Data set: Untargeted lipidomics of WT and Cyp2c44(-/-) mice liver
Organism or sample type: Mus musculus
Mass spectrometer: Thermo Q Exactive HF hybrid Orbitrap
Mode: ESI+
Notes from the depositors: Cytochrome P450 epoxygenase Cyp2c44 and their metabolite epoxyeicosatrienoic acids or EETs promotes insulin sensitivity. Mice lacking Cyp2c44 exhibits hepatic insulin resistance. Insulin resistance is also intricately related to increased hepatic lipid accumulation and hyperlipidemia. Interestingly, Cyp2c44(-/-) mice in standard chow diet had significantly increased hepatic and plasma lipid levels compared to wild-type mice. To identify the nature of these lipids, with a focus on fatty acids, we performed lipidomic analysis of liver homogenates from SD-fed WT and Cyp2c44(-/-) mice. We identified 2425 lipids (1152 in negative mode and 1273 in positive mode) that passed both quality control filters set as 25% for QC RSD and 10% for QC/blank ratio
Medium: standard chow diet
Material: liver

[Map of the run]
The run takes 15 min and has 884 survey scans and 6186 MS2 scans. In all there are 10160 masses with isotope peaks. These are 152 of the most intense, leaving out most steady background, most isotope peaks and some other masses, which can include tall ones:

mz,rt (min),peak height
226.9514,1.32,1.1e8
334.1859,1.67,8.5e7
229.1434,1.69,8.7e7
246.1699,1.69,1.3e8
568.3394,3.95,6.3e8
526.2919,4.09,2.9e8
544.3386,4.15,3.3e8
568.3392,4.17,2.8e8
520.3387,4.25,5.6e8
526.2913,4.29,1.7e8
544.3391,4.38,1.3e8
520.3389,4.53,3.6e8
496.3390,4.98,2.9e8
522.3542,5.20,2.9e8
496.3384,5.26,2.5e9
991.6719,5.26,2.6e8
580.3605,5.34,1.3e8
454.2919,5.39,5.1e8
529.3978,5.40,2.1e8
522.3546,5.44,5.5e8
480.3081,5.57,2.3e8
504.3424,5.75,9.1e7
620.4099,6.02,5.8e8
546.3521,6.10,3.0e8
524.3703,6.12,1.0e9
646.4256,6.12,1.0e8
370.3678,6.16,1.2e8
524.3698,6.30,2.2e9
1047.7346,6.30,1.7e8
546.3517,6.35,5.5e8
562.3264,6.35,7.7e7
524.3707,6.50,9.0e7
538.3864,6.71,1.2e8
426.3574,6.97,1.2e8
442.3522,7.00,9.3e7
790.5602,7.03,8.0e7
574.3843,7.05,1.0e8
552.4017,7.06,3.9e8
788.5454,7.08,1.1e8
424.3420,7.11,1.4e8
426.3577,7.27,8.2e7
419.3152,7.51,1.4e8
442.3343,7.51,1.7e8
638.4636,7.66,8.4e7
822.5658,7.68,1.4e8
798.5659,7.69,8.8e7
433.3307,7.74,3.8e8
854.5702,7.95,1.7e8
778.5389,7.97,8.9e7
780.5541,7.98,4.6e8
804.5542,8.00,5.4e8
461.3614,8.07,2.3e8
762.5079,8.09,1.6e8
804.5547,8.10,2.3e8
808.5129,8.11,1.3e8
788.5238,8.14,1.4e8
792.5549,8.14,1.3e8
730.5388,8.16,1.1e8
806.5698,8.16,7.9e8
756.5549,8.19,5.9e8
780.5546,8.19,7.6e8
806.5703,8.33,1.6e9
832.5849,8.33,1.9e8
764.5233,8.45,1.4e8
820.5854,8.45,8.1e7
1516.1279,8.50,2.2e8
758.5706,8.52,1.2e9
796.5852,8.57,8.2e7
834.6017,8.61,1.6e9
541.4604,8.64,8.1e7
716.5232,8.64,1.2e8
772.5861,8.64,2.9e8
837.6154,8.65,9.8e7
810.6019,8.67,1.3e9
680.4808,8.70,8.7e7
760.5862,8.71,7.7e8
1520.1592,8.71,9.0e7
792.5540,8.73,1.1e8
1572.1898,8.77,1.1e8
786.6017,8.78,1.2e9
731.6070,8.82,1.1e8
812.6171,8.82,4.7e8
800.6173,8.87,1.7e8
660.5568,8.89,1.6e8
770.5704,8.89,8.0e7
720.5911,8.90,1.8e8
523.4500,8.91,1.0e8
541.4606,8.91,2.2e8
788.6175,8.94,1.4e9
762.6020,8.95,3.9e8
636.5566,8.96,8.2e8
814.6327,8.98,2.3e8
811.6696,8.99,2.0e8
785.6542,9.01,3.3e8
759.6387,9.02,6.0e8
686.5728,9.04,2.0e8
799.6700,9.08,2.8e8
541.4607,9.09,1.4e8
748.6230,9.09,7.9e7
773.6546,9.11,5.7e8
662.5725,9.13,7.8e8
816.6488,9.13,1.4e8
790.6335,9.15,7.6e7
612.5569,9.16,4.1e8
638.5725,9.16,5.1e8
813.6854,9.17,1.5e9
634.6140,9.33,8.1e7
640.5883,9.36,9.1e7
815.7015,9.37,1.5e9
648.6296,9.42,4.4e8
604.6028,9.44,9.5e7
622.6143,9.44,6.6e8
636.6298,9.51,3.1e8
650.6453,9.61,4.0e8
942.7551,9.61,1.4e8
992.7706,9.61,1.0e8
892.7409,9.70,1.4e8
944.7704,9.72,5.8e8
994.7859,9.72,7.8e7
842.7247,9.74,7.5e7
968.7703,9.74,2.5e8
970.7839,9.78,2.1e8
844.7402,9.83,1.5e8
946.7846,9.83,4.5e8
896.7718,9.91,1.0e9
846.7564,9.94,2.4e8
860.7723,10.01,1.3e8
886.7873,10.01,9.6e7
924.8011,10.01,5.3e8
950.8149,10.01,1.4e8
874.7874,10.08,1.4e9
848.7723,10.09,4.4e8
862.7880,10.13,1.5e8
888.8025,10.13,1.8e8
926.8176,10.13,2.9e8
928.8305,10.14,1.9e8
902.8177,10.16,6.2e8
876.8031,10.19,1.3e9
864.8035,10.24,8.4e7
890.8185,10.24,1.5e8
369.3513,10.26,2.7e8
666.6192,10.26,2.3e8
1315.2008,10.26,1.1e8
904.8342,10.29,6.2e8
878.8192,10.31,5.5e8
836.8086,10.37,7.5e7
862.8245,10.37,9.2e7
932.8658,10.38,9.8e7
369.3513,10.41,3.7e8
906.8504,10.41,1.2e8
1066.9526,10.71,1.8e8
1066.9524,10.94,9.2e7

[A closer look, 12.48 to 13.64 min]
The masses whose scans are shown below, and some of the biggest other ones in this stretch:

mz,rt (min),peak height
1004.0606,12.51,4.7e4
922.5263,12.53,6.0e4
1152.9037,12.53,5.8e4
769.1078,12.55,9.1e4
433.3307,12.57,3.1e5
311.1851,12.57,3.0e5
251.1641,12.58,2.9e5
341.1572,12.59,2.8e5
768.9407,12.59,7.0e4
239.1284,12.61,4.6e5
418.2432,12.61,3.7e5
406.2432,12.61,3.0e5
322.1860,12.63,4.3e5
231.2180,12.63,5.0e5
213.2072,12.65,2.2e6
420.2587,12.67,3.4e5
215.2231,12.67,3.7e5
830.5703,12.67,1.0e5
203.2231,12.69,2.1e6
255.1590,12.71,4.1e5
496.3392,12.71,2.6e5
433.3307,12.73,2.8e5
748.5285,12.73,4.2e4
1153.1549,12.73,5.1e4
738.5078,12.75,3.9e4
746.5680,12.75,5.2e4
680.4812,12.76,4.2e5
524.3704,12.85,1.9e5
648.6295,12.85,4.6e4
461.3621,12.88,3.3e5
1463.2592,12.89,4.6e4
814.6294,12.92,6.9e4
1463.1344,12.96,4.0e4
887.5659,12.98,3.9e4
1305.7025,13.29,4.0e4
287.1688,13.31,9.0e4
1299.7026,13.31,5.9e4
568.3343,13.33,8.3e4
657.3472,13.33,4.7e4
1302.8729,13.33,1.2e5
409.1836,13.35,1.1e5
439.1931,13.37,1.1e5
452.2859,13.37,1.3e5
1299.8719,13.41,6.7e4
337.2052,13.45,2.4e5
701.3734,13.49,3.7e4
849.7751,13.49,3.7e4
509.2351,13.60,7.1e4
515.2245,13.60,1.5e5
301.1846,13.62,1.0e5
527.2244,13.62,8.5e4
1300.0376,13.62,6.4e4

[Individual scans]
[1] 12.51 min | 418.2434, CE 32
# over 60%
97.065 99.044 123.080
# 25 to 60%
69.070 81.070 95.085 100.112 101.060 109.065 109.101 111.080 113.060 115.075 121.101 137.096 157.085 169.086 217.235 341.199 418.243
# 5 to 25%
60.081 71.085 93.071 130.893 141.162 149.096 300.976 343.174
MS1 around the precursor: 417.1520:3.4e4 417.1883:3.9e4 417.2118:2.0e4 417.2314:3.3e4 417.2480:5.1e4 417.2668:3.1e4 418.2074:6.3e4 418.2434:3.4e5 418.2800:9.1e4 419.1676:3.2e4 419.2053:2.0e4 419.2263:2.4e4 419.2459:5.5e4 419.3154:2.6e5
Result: Best ion formula, uncertain: C20H36NO8+. Another ion of the same compound would help confirm this. (p = 0.76)

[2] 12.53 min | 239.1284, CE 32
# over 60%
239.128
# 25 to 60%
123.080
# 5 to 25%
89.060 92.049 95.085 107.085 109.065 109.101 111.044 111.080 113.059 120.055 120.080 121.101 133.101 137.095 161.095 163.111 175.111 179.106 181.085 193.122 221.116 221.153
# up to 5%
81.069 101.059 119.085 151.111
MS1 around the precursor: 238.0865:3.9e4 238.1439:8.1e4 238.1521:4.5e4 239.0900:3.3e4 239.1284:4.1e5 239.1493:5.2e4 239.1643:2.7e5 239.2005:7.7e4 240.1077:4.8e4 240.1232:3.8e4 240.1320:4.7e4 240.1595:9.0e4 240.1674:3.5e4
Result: Neutral losses: CH2O2 to 193.122, C2H4O2 to 179.106. Small ions: 120.080 C8H10N+, 109.101 C8H13+, 95.085 C7H11+, 92.049 C6H6N+, 89.060 C4H9O2+. Commonly read as 120.080 (phenylalanine immonium), 89.060 (polyethylene glycol unit), though other structures fit. No formula scored well. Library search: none. The spectrum may be mixed.

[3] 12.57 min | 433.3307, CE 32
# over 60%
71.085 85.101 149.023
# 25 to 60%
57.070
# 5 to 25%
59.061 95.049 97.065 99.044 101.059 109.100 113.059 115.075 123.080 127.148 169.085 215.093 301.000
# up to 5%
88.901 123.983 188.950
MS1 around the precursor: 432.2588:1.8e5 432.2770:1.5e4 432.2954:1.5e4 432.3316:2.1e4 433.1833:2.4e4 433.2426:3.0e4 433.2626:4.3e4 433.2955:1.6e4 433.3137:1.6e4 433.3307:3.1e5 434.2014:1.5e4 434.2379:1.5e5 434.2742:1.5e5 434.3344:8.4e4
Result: C27H45O4+; most likely C27H44O4 as [M+H]+. No structure assigned. (p = 0.89). Likely class: Benzene and substituted derivatives.
Candidates for C27H44O4 [M+H]+, with the chance of each: CC(C)CCCCCCCOC(=O)c1ccccc1C(=O)OCCCCCCC(C)C, p=0.14; 2-O-decyl 1-O-nonyl benzene-1,2-dicarboxylate, CCCCCCCCCCOC(=O)c1ccccc1C(=O)OCCCCCCCCC, p=0.09; none of these, p=0.77

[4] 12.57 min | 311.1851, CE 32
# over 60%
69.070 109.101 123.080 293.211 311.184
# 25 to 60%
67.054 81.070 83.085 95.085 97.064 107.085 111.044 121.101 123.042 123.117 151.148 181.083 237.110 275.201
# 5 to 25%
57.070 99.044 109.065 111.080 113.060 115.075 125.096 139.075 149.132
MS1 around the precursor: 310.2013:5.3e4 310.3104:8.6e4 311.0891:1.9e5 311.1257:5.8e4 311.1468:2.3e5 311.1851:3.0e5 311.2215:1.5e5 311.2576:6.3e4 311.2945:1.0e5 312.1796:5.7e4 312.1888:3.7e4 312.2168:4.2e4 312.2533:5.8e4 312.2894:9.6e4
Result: Best ion formula, uncertain: C15H28NaO5+. (p = 0.50) The spectrum may be mixed.

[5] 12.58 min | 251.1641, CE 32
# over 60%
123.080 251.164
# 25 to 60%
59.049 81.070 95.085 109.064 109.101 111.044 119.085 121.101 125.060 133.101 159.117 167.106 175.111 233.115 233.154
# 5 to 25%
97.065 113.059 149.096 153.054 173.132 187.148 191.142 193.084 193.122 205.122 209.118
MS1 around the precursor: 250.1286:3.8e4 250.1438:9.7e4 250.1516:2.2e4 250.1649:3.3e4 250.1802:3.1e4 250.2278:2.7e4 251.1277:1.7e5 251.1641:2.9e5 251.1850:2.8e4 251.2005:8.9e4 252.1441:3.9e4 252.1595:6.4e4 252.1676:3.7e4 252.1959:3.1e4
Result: Neutral losses: H2O to 233.154. C15H23O3+; most likely C15H22O3 as [M+H]+. No structure assigned. (p = 0.82) The spectrum may be mixed.

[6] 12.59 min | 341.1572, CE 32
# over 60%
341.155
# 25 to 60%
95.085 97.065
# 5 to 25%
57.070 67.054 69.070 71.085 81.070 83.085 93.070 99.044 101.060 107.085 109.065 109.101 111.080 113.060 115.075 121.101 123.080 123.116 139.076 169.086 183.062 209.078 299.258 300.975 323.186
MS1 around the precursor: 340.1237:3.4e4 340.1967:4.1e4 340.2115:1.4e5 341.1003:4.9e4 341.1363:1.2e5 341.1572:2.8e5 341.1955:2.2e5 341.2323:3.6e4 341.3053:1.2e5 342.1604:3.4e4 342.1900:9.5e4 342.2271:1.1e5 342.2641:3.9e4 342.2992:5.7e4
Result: C15H26NaO7+; most likely C15H26O7 as [M+Na]+. No structure assigned. This scan alone may not settle the call. (p = 0.72) The spectrum may be mixed.

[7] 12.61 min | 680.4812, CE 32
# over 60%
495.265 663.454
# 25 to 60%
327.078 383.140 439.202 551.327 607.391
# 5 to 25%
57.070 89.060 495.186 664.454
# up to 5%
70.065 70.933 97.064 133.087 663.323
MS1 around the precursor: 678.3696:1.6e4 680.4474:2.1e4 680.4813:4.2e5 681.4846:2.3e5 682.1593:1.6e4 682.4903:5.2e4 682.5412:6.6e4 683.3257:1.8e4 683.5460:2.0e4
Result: Neutral losses: NH3 to 663.454. [M+NH4]+ of C42H63O4P; best candidate, uncertain: Tris(2,4-di-tert-butylphenyl)phosphate, CC(C)(C)c1ccc(OP(=O)(Oc2ccc(C(C)(C)C)cc2C(C)(C)C)Oc2ccc(C(C)(C)C)cc2C(C)(C)C)c(C(C)(C)C)c1. (p = 0.57). Likely class: Organic phosphoric acids and derivatives.
Candidates for C42H63O4P [M+NH4]+, with the chance of each: Tris(2,4-di-tert-butylphenyl)phosphate, CC(C)(C)c1ccc(OP(=O)(Oc2ccc(C(C)(C)C)cc2C(C)(C)C)Oc2ccc(C(C)(C)C)cc2C(C)(C)C)c(C(C)(C)C)c1, p=0.57; none of these, p=0.43

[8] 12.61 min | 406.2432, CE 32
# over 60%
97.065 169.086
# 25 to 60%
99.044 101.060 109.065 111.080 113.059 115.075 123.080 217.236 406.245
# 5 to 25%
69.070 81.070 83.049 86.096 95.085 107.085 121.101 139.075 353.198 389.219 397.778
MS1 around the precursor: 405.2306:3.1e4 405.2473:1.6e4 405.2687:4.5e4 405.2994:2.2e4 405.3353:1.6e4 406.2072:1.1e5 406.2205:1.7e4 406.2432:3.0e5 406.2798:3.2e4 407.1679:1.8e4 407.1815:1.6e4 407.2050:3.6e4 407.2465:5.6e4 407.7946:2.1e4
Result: C19H36NO8+; most likely C19H32O8 as [M+NH4]+. No structure assigned. (p = 0.84)

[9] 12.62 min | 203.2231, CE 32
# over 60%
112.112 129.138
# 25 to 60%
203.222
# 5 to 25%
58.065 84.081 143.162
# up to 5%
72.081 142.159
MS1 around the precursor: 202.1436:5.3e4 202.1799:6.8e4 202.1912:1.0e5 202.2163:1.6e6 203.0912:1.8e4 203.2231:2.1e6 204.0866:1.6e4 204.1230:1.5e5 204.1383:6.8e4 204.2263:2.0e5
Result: C10H27N4+; most likely C10H26N4 as [M+H]+. No structure assigned. (p = 1.00) Likely class: Organonitrogen compounds.

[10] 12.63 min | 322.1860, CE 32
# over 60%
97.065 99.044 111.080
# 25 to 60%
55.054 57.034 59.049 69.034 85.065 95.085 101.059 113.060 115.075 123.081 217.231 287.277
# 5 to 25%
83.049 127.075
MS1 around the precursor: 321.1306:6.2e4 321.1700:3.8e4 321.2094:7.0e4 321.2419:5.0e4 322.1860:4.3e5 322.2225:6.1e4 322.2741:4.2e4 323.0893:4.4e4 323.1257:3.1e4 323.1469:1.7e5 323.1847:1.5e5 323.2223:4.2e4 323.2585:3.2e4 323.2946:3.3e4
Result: C14H28NO7+; most likely C14H24O7 as [M+NH4]+. No structure assigned. (p = 0.73)

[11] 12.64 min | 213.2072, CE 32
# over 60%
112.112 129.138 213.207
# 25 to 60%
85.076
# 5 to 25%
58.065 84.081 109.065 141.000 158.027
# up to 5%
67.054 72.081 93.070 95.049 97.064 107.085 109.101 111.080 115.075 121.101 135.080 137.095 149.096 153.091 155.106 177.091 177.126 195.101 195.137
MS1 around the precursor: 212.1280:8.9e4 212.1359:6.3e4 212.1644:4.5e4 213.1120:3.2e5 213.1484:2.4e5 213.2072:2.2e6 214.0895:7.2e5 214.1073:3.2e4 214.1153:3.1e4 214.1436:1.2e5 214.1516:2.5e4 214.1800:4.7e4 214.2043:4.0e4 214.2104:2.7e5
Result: Best ion formula, uncertain: C11H25N4+. (p = 0.78)

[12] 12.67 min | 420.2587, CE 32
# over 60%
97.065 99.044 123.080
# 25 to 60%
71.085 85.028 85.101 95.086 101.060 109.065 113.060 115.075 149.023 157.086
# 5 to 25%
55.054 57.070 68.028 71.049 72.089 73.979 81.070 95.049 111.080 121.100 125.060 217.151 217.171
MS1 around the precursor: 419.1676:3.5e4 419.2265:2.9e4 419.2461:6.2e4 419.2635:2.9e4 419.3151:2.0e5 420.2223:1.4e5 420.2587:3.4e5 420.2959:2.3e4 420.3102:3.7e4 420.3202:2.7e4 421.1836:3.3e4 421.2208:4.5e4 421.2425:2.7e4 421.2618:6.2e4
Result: C20H38NO8+; most likely C20H34O8 as [M+NH4]+. No structure assigned. (p = 0.79)

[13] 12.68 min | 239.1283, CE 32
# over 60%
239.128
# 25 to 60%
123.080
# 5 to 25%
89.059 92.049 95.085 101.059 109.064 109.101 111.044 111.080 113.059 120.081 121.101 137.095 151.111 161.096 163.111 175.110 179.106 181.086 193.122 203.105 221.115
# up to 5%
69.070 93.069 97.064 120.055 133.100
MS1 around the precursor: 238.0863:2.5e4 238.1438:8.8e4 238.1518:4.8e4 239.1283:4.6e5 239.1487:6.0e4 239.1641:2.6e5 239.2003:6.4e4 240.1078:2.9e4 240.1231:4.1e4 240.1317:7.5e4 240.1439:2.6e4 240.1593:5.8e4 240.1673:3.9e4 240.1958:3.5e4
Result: Neutral losses: CH2O2 to 193.122, C2H4O2 to 179.106, C6H10O4 to 93.069. Small ions: 120.081 C8H10N+, 109.101 C8H13+, 95.085 C7H11+, 92.049 C6H6N+, 89.059 C4H9O2+. Commonly read as 120.081 (phenylalanine immonium), 89.059 (polyethylene glycol unit), though other structures fit. No formula scored well. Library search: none.

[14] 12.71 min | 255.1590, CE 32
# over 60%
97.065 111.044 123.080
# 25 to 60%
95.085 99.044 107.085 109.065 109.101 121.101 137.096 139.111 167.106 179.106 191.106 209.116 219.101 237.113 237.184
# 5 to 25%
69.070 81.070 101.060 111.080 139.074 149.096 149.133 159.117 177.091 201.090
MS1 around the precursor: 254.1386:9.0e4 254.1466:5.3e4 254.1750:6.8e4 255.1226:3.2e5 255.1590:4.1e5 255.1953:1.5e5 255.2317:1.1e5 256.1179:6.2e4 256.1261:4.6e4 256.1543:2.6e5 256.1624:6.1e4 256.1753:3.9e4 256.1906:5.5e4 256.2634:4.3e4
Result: Neutral losses: C6H10O4 to 109.101. C14H23O4+; most likely C14H22O4 as [M+H]+. No structure assigned. (p = 0.78) The spectrum may be mixed.

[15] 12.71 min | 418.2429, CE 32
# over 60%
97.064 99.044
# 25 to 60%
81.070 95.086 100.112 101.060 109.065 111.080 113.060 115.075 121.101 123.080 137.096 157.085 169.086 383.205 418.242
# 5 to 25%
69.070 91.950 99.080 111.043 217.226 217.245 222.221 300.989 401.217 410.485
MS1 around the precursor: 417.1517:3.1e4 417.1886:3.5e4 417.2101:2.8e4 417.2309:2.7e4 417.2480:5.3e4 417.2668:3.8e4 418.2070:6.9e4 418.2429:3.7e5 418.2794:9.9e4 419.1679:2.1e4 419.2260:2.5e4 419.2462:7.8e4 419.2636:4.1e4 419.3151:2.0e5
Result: Neutral losses: NH3 to 401.217, H2O + NH3 to 383.205. Best ion formula, uncertain: C20H36NO8+. Another ion of the same compound would help confirm this. (p = 0.77)

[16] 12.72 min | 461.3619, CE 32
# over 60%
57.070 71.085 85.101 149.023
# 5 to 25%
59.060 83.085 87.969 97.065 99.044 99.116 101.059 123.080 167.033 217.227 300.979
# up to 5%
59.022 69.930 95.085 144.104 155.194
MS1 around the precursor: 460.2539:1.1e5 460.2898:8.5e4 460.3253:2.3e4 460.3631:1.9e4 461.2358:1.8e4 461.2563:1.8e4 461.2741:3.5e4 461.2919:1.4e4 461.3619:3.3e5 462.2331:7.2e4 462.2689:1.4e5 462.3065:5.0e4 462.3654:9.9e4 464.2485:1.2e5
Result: [M+H]+ of C29H48O4; a weak lead is CC(C)CCCCCCCCOC(=O)c1ccccc1C(=O)OCCCCCCCC(C)C or something close to it. (p = 0.51). Likely class: Benzene and substituted derivatives.
Candidates for C29H48O4 [M+H]+, with the chance of each: CC(C)CCCCCCCCOC(=O)c1ccccc1C(=O)OCCCCCCCC(C)C, p=0.09; 1-O-decyl 2-O-undecyl benzene-1,2-dicarboxylate, CCCCCCCCCCCOC(=O)c1ccccc1C(=O)OCCCCCCCCCC, p=0.08; CC(C)CCCCCCCCCCOC(=O)c1ccccc1C(=O)OCCCCCC(C)C, p=0.05; 1-O-decyl 2-O-(9-methyldecyl) benzene-1,2-dicarboxylate, CCCCCCCCCCOC(=O)c1ccccc1C(=O)OCCCCCCCCC(C)C, p=0.04; 2-O-(8-methylnonyl) 1-O-undecyl benzene-1,2-dicarboxylate, CCCCCCCCCCCOC(=O)c1ccccc1C(=O)OCCCCCCCC(C)C, p=0.03; none of these, p=0.71

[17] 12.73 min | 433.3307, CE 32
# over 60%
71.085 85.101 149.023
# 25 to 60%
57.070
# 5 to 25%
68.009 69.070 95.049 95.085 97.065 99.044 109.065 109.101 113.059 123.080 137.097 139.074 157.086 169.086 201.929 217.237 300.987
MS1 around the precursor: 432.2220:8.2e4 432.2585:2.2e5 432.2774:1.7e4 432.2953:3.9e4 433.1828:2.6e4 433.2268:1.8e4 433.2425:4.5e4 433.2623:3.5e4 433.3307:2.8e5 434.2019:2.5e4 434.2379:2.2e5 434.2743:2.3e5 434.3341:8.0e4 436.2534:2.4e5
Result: C27H45O4+; most likely C27H44O4 as [M+H]+. No structure assigned. (p = 0.88). Likely class: Benzene and substituted derivatives.
Candidates for C27H44O4 [M+H]+, with the chance of each: CC(C)CCCCCCCOC(=O)c1ccccc1C(=O)OCCCCCCC(C)C, p=0.14; 2-O-decyl 1-O-nonyl benzene-1,2-dicarboxylate, CCCCCCCCCCOC(=O)c1ccccc1C(=O)OCCCCCCCCC, p=0.09; none of these, p=0.77

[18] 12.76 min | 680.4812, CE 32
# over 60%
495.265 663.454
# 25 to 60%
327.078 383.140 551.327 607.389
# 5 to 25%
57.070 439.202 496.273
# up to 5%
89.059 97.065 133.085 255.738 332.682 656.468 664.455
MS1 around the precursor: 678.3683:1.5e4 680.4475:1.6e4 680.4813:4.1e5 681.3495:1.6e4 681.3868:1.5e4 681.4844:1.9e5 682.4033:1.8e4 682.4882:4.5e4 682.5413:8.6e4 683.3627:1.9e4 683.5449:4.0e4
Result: Neutral losses: NH3 to 663.454. [M+NH4]+ of C42H63O4P; best candidate, uncertain: Tris(2,4-di-tert-butylphenyl)phosphate, CC(C)(C)c1ccc(OP(=O)(Oc2ccc(C(C)(C)C)cc2C(C)(C)C)Oc2ccc(C(C)(C)C)cc2C(C)(C)C)c(C(C)(C)C)c1. (p = 0.55). Likely class: Organic phosphoric acids and derivatives.
Candidates for C42H63O4P [M+NH4]+, with the chance of each: Tris(2,4-di-tert-butylphenyl)phosphate, CC(C)(C)c1ccc(OP(=O)(Oc2ccc(C(C)(C)C)cc2C(C)(C)C)Oc2ccc(C(C)(C)C)cc2C(C)(C)C)c(C(C)(C)C)c1, p=0.55; none of these, p=0.45

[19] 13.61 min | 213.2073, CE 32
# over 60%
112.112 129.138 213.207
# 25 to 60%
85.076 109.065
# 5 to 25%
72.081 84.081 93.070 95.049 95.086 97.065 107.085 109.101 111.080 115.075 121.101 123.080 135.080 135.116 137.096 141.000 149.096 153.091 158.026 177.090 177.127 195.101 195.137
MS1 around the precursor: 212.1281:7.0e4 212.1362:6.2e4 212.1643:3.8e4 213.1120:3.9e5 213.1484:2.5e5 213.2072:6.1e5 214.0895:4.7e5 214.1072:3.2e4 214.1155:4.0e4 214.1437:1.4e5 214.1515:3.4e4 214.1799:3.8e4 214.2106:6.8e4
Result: Best ion formula, uncertain: C11H25N4+. (p = 0.78) The spectrum may be mixed.

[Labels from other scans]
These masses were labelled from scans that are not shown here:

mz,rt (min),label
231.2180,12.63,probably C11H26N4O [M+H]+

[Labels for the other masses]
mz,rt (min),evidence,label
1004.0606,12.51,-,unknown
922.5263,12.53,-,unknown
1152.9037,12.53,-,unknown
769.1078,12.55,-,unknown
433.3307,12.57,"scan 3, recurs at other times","probably C27H44O4 [M+H]+ (perhaps background, or a peak's tail)"
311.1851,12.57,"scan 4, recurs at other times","tentatively C15H28NaO5+ (the spectrum may be mixed) (perhaps background, or a peak's tail)"
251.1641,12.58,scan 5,probably C15H22O3 [M+H]+ (the spectrum may be mixed)
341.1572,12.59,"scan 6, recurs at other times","probably C15H26O7 [M+Na]+ (the spectrum may be mixed) (perhaps background, or a peak's tail)"
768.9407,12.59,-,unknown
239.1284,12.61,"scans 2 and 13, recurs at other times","unknown (perhaps background, or a peak's tail)"
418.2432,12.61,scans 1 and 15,tentatively C20H36NO8+
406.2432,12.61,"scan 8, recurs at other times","probably C19H32O8 [M+NH4]+ (perhaps background, or a peak's tail)"
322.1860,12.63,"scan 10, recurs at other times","probably C14H24O7 [M+NH4]+ (perhaps background, or a peak's tail)"
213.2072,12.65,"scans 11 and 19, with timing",probably [M+H-H2O]+ of the molecule that gives 231.2180 (C11H26N4O)
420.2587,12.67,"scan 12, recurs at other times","probably C20H34O8 [M+NH4]+ (perhaps background, or a peak's tail)"
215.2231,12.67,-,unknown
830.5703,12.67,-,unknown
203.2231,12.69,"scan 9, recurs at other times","probably C10H26N4 [M+H]+ (perhaps background, or a peak's tail)"
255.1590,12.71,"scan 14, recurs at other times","probably C14H22O4 [M+H]+ (the spectrum may be mixed) (perhaps background, or a peak's tail)"
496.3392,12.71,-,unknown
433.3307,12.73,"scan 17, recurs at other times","probably C27H44O4 [M+H]+ (perhaps background, or a peak's tail)"
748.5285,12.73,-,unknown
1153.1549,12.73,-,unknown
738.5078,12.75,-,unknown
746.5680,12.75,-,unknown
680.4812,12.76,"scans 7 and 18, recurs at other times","tentatively Tris(2,4-di-tert-butylphenyl)phosphate, C42H63O4P [M+NH4]+, usually a lab contaminant (perhaps background, or a peak's tail)"
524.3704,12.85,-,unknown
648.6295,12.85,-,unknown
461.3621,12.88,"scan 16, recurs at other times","tentatively CC(C)CCCCCCCCOC(=O)c1ccccc1C(=O)OCCCCCCCC(C)C or an isomer, C29H48O4 [M+H]+, usually a lab contaminant (perhaps background, or a peak's tail)"
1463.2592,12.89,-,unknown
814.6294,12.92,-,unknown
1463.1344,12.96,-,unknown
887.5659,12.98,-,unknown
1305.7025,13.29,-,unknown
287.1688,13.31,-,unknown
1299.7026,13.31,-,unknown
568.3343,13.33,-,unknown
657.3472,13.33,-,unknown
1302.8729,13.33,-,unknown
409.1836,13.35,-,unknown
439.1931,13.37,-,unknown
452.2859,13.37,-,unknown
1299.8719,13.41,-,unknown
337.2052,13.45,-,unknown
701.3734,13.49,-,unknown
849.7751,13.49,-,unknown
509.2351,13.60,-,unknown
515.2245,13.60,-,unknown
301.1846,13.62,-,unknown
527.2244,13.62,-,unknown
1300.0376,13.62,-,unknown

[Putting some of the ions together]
- At 12.63 min, 2 masses probably come from one molecule, C11H26N4O: 231.2180 [M+H]+ and 213.2072 [M+H-H2O]+.